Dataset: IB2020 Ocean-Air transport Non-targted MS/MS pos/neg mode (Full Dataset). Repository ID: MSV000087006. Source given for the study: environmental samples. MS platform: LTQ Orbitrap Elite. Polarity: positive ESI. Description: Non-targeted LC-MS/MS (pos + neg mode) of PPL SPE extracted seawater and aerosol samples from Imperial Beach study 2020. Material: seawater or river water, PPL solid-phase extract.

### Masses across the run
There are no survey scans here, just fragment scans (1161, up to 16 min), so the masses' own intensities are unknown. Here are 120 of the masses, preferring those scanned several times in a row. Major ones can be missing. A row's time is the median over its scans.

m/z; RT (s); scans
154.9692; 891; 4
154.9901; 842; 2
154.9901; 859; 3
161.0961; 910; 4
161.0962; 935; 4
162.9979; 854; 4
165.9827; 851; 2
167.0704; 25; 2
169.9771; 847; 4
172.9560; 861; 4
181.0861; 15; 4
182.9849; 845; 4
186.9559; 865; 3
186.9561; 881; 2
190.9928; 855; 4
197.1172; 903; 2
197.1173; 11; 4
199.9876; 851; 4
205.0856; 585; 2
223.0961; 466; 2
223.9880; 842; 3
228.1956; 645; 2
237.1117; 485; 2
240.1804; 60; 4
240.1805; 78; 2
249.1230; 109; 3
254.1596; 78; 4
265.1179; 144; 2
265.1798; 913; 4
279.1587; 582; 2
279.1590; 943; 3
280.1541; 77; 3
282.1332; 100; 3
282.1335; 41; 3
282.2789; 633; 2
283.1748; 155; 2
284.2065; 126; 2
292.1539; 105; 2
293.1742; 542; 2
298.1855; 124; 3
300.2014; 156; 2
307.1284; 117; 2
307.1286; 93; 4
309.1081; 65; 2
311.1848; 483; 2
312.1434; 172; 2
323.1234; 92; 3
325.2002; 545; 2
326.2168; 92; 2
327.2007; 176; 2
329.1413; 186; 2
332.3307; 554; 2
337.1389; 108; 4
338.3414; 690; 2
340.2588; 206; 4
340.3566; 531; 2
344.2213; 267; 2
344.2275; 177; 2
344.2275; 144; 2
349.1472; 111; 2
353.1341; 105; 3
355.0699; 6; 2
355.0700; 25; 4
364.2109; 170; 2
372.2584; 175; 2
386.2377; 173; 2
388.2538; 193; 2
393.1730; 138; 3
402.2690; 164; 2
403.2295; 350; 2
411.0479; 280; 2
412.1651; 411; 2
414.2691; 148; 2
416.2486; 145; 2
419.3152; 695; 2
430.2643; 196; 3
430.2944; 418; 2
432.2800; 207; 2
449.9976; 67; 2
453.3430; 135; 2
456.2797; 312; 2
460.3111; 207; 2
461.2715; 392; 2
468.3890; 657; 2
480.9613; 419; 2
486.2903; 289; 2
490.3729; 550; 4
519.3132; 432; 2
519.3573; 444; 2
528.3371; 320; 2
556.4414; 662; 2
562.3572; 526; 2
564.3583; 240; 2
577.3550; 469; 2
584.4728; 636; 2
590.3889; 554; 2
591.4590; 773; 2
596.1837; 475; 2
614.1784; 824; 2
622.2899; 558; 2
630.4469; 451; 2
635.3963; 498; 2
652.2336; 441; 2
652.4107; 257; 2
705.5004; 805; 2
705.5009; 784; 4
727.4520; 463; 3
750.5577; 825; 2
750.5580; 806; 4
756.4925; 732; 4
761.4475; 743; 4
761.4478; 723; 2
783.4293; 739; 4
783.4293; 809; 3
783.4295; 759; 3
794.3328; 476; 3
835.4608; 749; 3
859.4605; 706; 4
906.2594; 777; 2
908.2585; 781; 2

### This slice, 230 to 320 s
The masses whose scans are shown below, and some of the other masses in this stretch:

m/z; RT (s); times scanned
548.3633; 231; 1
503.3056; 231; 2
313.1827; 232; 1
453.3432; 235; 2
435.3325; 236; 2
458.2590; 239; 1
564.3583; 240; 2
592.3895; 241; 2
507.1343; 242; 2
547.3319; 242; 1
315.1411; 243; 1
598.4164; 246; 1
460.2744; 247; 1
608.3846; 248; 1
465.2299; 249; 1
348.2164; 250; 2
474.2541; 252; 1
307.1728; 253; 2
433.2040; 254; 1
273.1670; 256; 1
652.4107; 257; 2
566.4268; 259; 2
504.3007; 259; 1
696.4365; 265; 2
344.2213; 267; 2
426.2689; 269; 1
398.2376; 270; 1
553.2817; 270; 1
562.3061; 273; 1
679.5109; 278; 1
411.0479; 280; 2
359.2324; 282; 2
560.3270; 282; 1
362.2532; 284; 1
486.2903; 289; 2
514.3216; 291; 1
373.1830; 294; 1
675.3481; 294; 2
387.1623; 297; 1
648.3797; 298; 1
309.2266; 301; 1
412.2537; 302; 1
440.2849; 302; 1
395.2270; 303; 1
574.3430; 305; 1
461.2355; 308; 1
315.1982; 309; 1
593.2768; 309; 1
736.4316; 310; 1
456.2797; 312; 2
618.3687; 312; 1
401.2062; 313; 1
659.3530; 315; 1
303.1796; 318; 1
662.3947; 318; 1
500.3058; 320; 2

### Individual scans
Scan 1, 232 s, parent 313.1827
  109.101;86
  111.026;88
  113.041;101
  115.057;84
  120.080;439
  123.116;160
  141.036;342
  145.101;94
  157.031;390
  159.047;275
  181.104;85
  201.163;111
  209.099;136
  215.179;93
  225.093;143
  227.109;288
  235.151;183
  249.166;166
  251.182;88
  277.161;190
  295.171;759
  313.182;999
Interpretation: Precursor loses H2O to 295.171, 2 H2O to 277.161, CH2O2 + H2O to 249.166. Small ions: 123.116 C9H15+, 109.101 C8H13+.

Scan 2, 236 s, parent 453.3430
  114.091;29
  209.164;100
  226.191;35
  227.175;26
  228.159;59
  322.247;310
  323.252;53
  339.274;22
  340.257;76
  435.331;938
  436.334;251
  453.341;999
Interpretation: [M+H]+ of C24H44N4O4; best candidate, uncertain: O=C1CCCCCNC(=O)CCCCCNC(=O)CCCCCNC(=O)CCCCCN1. (p = 0.65). Likely class: Lactams.
Peak formulas, by exact mass: 209.164 C12H21N2O+; 228.159 C12H22NO3+; 322.247 C18H32N3O2+; 340.257 C18H34N3O3+; 435.331 C24H43N4O3+ (loss of H2O); 453.341 precursor
Structure candidates for C24H44N4O4 [M+H]+, most likely first: 0.65 O=C1CCCCCNC(=O)CCCCCNC(=O)CCCCCNC(=O)CCCCCN1; 0.35 none of these

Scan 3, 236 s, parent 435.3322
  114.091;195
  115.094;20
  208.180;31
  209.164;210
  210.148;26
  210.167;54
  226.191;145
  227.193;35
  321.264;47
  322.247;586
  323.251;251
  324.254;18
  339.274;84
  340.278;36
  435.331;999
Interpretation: Comes out with scan 2, and together they fit one molecule, C24H44N4O4, as [M+H]+ there and [M+H-H2O]+ here. That would make the ion C24H43N4O3+.
Peak formulas, by exact mass: 114.091 C6H12NO+; 208.180 C12H22N3+; 209.164 C12H21N2O+; 210.148 C12H20NO2+; 226.191 C12H24N3O+; 321.264 C18H33N4O+; 322.247 C18H32N3O2+; 339.274 C18H35N4O2+ (loss of C6H8O); 435.331 precursor

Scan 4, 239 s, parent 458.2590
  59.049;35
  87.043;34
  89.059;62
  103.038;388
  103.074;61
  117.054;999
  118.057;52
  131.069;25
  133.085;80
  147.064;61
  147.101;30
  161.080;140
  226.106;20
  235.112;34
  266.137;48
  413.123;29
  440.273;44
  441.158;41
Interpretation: [M+NH4]+ of C19H36O11; a weak lead is COC(=O)CCOCCOCCOCCOCCOCCOCCOCC(=O)OC or something close to it. (p = 0.51). Likely class: Carboxylic acids and derivatives.
Peak formulas, by exact mass: 89.059 C4H9O2+; 103.038 C4H7O3+; 103.074 C5H11O2+; 117.054 C5H9O3+; 133.085 C6H13O3+; 147.064 C6H11O4+; 161.080 C7H13O4+
Structure candidates, most likely first: 0.34 COC(=O)CCOCCOCCOCCOCCOCCOCCOCC(=O)OC as [M+NH4]+; 0.16 NOCCOCCOCCOCCOCCOCCOCCOCCOCCC(=O)O as [M+H]+; 0.03 COC(=O)CCOCCOCCOCCOCCOCCOCCOCCC(=O)O as [M+NH4]+; 0.47 none of these

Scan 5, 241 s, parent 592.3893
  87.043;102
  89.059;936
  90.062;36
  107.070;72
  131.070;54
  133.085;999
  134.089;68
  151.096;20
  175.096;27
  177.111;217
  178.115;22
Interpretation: Ion C26H58NO13+, likely [M+NH4]+ of C26H54O13; structure open. (p = 0.77). Likely class: Organooxygen compounds.
Peak formulas, by exact mass: 87.043 C4H7O2+; 89.059 C4H9O2+; 107.070 C4H11O3+; 131.070 C6H11O3+; 133.085 C6H13O3+; 177.111 C8H17O4+
Structure candidates for C26H54O13 [M+NH4]+, most likely first: 0.43 CCOCCOCCOCCOCCOCCOCCOCCOCCOCCOCCOCCOCCO; 0.05 OCCOCCOCCOCCOCCOCCCCOCCOCCOCCOCCOCCOCCO; 0.52 none of these

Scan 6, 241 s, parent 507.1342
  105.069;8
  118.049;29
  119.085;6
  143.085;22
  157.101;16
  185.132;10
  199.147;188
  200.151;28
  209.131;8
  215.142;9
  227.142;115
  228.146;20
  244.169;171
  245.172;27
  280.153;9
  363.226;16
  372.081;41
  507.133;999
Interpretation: Small ions: 157.101 C12H13+, 143.085 C11H11+, 118.049 C4H8NO3+.

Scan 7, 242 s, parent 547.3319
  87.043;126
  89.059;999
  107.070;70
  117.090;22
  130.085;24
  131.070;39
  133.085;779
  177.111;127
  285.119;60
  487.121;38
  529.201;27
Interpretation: [M+H]+ of C24H50O13, probably dodecaethylene glycol, OCCOCCOCCOCCOCCOCCOCCOCCOCCOCCOCCOCCO. (p = 0.83). Likely class: Organooxygen compounds.
Peak formulas, by exact mass: 87.043 C4H7O2+; 89.059 C4H9O2+ from *CCOCCO; 107.070 C4H11O3+ from *OCCOCCO; 133.085 C6H13O3+ from *CCOCCOCCO; 177.111 C8H17O4+ from *CCOCCOCCOCCO
Structure candidates for C24H50O13 [M+H]+, most likely first: 0.83 dodecaethylene glycol, OCCOCCOCCOCCOCCOCCOCCOCCOCCOCCOCCOCCO; 0.17 none of these

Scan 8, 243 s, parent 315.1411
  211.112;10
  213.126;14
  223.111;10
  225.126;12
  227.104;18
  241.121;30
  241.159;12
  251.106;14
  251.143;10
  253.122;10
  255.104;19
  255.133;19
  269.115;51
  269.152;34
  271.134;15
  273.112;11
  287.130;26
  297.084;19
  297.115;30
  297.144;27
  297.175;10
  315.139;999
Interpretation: Reads as calcium adduct ion (CaC13H27N2O2S+). (p = 0.58)

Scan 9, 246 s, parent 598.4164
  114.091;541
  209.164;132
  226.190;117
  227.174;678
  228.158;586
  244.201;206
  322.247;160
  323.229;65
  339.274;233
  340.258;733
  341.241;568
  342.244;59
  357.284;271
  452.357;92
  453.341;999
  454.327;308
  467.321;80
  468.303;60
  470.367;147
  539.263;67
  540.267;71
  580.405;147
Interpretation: Ion C30H56N5O7+, likely [M+H]+ of C30H55N5O7; structure open. (p = 0.80).
Peak formulas, by exact mass: 114.091 C6H12NO+; 209.164 C12H21N2O+; 226.190 C12H24N3O+; 227.174 C12H23N2O2+; 228.158 C12H22NO3+; 244.201 C12H26N3O2+; 322.247 C18H32N3O2+; 339.274 C18H35N4O2+; 340.258 C18H34N3O3+; 341.241 C16H31N5O3+•; 357.284 C18H37N4O3+; 452.357 C24H46N5O3+; 453.341 C24H45N4O4+; 467.321 C24H43N4O5+; 468.303 C24H42N3O6+; 470.367 C24H48N5O4+; 580.405 C30H54N5O6+ (loss of H2O)
Structure candidates for C30H55N5O7 [M+H]+, most likely first: 0.10 NC(=O)CCCCCNC(=O)CCCCCNC(=O)CCCCCNC(=O)CCCCCNC(=O)CCCCC(=O)O (in silico); 0.90 none of these

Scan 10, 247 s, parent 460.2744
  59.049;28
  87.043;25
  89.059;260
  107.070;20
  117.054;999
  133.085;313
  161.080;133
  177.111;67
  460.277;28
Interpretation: [M+NH4]+ of C19H38O11, probably COC(=O)COCCOCCOCCOCCOCCOCCOCCOCCO. (p = 0.74). Likely class: Carboxylic acids and derivatives.
Peak formulas, by exact mass: 89.059 C4H9O2+ from *CCOCCO; 117.054 C5H9O3+; 133.085 C6H13O3+ from *CCOCCOCCO; 161.080 C7H13O4+; 177.111 C8H17O4+ from *CCOCCOCCOCCO; 460.277 precursor
Structure candidates for C19H38O11 [M+NH4]+, most likely first: 0.74 COC(=O)COCCOCCOCCOCCOCCOCCOCCOCCO; 0.05 O=C(O)CCOCCOCCOCCOCCOCCOCCOCCOCCO; 0.21 none of these

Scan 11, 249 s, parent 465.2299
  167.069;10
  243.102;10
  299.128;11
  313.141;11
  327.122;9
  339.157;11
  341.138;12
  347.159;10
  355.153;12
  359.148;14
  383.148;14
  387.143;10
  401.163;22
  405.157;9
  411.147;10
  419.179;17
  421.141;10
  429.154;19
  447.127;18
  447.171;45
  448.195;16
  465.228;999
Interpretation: Comes out with scan 10, and together they fit one molecule, C19H38O11, as [M+NH4]+ there and [M+Na]+ here. That would make the ion C19H38NaO11+.

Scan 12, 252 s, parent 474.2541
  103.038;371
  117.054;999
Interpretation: Best ion formula, uncertain: C19H40NO12+. Another ion of the same compound would help confirm this. (p = 0.64).
Peak formulas, by exact mass: 103.038 C4H7O3+; 117.054 C5H9O3+

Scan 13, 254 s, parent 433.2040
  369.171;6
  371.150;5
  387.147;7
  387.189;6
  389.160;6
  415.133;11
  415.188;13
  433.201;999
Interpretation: Best ion formula, uncertain: C18H34NaO10+. Another ion of the same compound would help confirm this.

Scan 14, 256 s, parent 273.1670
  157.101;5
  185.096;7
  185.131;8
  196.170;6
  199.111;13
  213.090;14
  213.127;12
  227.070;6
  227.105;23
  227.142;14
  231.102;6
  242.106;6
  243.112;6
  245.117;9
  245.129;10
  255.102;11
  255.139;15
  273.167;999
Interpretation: The ion is C12H26NaO5+. Another ion of the same compound would help confirm this.

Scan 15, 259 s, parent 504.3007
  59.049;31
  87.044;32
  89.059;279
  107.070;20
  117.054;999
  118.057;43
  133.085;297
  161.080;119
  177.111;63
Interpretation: [M+NH4]+ of C21H42O12, probably COC(=O)COCCOCCOCCOCCOCCOCCOCCOCCOCCO. (p = 0.79). Likely class: Carboxylic acids and derivatives.
Peak formulas, by exact mass: 89.059 C4H9O2+ from *CCOCCO; 117.054 C5H9O3+; 133.085 C6H13O3+ from *CCOCCOCCO; 161.080 C7H13O4+; 177.111 C8H17O4+ from *CCOCCOCCOCCO
Structure candidates for C21H42O12 [M+NH4]+, most likely first: 0.79 COC(=O)COCCOCCOCCOCCOCCOCCOCCOCCOCCO; 0.21 none of these

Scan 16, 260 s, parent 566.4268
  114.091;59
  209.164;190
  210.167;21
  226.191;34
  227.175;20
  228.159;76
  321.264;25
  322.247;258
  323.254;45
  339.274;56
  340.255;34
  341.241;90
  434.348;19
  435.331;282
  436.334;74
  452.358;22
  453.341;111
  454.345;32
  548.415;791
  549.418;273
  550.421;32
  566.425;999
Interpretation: Ion C30H56N5O5+, likely [M+H]+ of C30H55N5O5; structure open. (p = 0.85).
Peak formulas, by exact mass: 114.091 C6H12NO+; 209.164 C12H21N2O+; 226.191 C12H24N3O+; 228.159 C12H22NO3+; 322.247 C18H32N3O2+; 339.274 C18H35N4O2+; 340.255 C13H34N5O5+; 341.241 C18H33N2O4+; 435.331 C24H43N4O3+; 453.341 C24H45N4O4+; 548.415 C30H54N5O4+ (loss of H2O); 566.425 precursor
Structure candidates for C30H55N5O5 [M+H]+, most likely first: 0.45 O=C1CCCCCNC(=O)CCCCCNC(=O)CCCCCNC(=O)CCCCCNC(=O)CCCCCN1; 0.55 none of these

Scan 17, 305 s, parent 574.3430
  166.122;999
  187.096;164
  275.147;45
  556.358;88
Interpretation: The ion is C25H52NO13+. This scan alone may not settle the call. (p = 0.94).
Peak formulas, by exact mass: 166.122 C10H16NO+; 187.096 C9H15O4+; 275.147 C13H23O6+

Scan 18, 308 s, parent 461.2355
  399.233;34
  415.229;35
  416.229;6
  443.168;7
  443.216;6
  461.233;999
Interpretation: Ion C20H38NaO10+, likely [M+Na]+ of C20H38O10; structure open. Another ion of the same compound would help confirm this. (p = 0.92).
Peak formulas, by exact mass: 399.233 C19H36NaO7+ (loss of CH2O3); 415.229 C19H36NaO8+ (loss of CH2O2); 461.233 precursor

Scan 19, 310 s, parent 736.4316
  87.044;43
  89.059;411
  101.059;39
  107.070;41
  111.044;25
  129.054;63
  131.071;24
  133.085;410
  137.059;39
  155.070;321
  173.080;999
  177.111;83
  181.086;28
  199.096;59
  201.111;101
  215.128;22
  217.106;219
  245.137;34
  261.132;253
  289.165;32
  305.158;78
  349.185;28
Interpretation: Ion C32H66NO17+, likely [M+NH4]+ of C32H62O17; structure open. (p = 0.98).
Peak formulas, by exact mass: 87.044 C4H7O2+; 89.059 C4H9O2+; 107.070 C4H11O3+; 129.054 C6H9O3+; 133.085 C6H13O3+; 155.070 C8H11O3+; 173.080 C8H13O4+; 177.111 C8H17O4+; 199.096 C10H15O4+; 201.111 C10H17O4+; 217.106 C10H17O5+; 261.132 C12H21O6+; 305.158 C14H25O7+

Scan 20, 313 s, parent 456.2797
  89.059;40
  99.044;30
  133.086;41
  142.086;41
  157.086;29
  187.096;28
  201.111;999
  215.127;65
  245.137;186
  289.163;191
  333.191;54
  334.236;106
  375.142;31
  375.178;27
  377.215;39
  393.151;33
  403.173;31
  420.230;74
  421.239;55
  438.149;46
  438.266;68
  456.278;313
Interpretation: Elutes with scan 18, and together they fit one molecule, C20H38O10, as [M+Na]+ there and [M+NH4]+ here. So this ion is probably C20H42NO10+.
Peak formulas, by exact mass: 89.059 C4H9O2+; 133.086 C6H13O3+; 201.111 C10H17O4+; 215.127 C11H19O4+; 245.137 C12H21O5+; 456.278 precursor
Structure candidates for C20H38O10 [M+NH4]+, most likely first: 0.18 O=C(O)CCCCCCC(=O)OCCOCCOCCOCCOCCOCCO (in silico); 0.82 none of these

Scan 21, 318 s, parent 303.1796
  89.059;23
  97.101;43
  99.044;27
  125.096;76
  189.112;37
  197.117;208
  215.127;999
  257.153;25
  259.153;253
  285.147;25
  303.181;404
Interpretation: Ion C15H27O6+, likely [M+H]+ of C15H26O6; structure open. (p = 0.90).
Peak formulas, by exact mass: 97.101 C7H13+; 125.096 C8H13O+; 197.117 C11H17O3+; 215.127 C11H19O4+ (loss of C4H8O2); 259.153 C13H23O5+ (loss of C2H4O); 303.181 precursor
Structure candidates for C15H26O6 [M+H]+, most likely first: 0.17 O=C1CCCCCCCC(=O)OCCOCCOCCO1 (in silico); 0.83 none of these

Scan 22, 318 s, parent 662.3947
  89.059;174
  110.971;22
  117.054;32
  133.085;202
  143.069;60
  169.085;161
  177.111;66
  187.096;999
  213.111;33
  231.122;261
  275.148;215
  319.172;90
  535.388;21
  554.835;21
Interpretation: Ion C29H60NO15+, likely [M+NH4]+ of C29H56O15; structure open. (p = 0.91).
Peak formulas, by exact mass: 89.059 C4H9O2+; 133.085 C6H13O3+; 143.069 C7H11O3+; 169.085 C9H13O3+; 177.111 C8H17O4+; 187.096 C9H15O4+; 231.122 C11H19O5+; 275.148 C13H23O6+
Structure candidates for C29H56O15 [M+NH4]+, most likely first: 0.06 O=C(O)CCCCCC(=O)OCCOCCOCCOCCOCCOCCOCCOCCOCCOCCOCCO (in silico); 0.04 O=C(CCCCCC(=O)OCCOCCOCCOCCOCCOCCO)OCCOCCOCCOCCOCCO (in silico); 0.90 none of these

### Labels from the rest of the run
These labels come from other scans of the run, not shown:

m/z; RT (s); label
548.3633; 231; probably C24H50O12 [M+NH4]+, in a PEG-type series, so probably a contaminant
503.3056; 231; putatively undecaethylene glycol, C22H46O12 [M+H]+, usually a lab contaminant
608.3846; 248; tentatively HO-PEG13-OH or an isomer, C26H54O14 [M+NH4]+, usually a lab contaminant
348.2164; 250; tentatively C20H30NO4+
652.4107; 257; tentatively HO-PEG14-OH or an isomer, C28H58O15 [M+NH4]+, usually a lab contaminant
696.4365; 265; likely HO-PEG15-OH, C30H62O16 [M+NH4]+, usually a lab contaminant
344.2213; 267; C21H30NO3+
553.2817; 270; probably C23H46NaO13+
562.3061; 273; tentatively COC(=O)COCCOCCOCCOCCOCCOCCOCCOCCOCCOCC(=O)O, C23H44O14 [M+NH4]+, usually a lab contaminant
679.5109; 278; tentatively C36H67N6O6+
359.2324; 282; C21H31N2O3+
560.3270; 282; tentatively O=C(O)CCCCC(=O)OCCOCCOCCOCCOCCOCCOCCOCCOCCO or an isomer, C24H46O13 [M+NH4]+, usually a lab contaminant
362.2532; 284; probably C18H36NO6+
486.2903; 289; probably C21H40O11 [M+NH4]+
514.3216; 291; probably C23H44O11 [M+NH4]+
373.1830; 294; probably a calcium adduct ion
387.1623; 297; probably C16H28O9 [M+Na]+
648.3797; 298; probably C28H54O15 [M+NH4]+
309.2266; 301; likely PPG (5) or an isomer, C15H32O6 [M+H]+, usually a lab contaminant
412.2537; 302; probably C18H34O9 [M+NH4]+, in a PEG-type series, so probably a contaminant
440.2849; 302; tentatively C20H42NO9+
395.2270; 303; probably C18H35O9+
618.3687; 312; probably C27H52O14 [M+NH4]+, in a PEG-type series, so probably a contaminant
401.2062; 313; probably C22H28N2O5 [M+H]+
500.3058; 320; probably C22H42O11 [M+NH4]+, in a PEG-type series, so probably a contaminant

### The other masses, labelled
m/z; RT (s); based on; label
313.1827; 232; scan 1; unassigned
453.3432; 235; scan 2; tentatively O=C1CCCCCNC(=O)CCCCCNC(=O)CCCCCNC(=O)CCCCCN1, C24H44N4O4 [M+H]+, usually a lab contaminant
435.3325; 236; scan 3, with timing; probably [M+H-H2O]+ of the molecule that gives 453.3432 (tentatively O=C1CCCCCNC(=O)CCCCCNC(=O)CCCCCNC(=O)CCCCCN1), usually a lab contaminant
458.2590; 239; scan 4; tentatively COC(=O)CCOCCOCCOCCOCCOCCOCCOCC(=O)OC or an isomer, C19H36O11 [M+NH4]+, usually a lab contaminant
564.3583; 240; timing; probably [M+NH4]+ of the molecule that gives 547.3319 (likely dodecaethylene glycol), usually a lab contaminant
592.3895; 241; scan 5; probably C26H54O13 [M+NH4]+, in a PEG-type series, so probably a contaminant
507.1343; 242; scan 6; unassigned
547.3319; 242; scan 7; likely dodecaethylene glycol, C24H50O13 [M+H]+, usually a lab contaminant
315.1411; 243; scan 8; probably a calcium adduct ion
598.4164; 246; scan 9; probably C30H55N5O7 [M+H]+
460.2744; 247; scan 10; likely COC(=O)COCCOCCOCCOCCOCCOCCOCCOCCO, C19H38O11 [M+NH4]+, usually a lab contaminant
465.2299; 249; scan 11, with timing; probably [M+Na]+ of the molecule that gives 460.2744 (likely COC(=O)COCCOCCOCCOCCOCCOCCOCCOCCO), usually a lab contaminant
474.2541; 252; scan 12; tentatively C19H40NO12+
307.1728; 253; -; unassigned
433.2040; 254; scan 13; tentatively C18H34NaO10+
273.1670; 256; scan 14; probably C12H26NaO5+
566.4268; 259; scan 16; probably C30H55N5O5 [M+H]+
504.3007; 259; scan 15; likely COC(=O)COCCOCCOCCOCCOCCOCCOCCOCCOCCO, C21H42O12 [M+NH4]+, usually a lab contaminant
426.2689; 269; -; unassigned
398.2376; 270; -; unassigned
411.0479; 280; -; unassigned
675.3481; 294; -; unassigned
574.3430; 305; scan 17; probably C25H52NO13+, in a PEG-type series, so probably a contaminant
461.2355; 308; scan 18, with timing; probably [M+Na]+ of the molecule that gives 456.2797 (C20H38O10), in a PEG-type series, so probably a contaminant
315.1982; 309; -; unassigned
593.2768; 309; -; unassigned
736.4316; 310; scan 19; probably C32H62O17 [M+NH4]+
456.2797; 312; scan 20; probably C20H38O10 [M+NH4]+, in a PEG-type series, so probably a contaminant
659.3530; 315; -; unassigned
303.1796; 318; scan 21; probably C15H26O6 [M+H]+
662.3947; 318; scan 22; probably C29H56O15 [M+NH4]+, in a PEG-type series, so probably a contaminant

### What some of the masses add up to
- At 235 s, 2 masses probably come from one molecule, tentatively O=C1CCCCCNC(=O)CCCCCNC(=O)CCCCCNC(=O)CCCCCN1 (C24H44N4O4), usually a lab contaminant: 453.3432 [M+H]+ and 435.3325 [M+H-H2O]+.
- At 242 s, 2 masses probably come from one molecule, likely dodecaethylene glycol (C24H50O13), usually a lab contaminant: 547.3319 [M+H]+ and 564.3583 [M+NH4]+.
- At 247 s, 2 masses probably come from one molecule, likely COC(=O)COCCOCCOCCOCCOCCOCCOCCOCCO (C19H38O11), usually a lab contaminant: 460.2744 [M+NH4]+ and 465.2299 [M+Na]+.
- At 312 s, 2 masses probably come from one molecule, C20H38O10, in a PEG-type series, so probably a contaminant: 456.2797 [M+NH4]+ and 461.2355 [M+Na]+.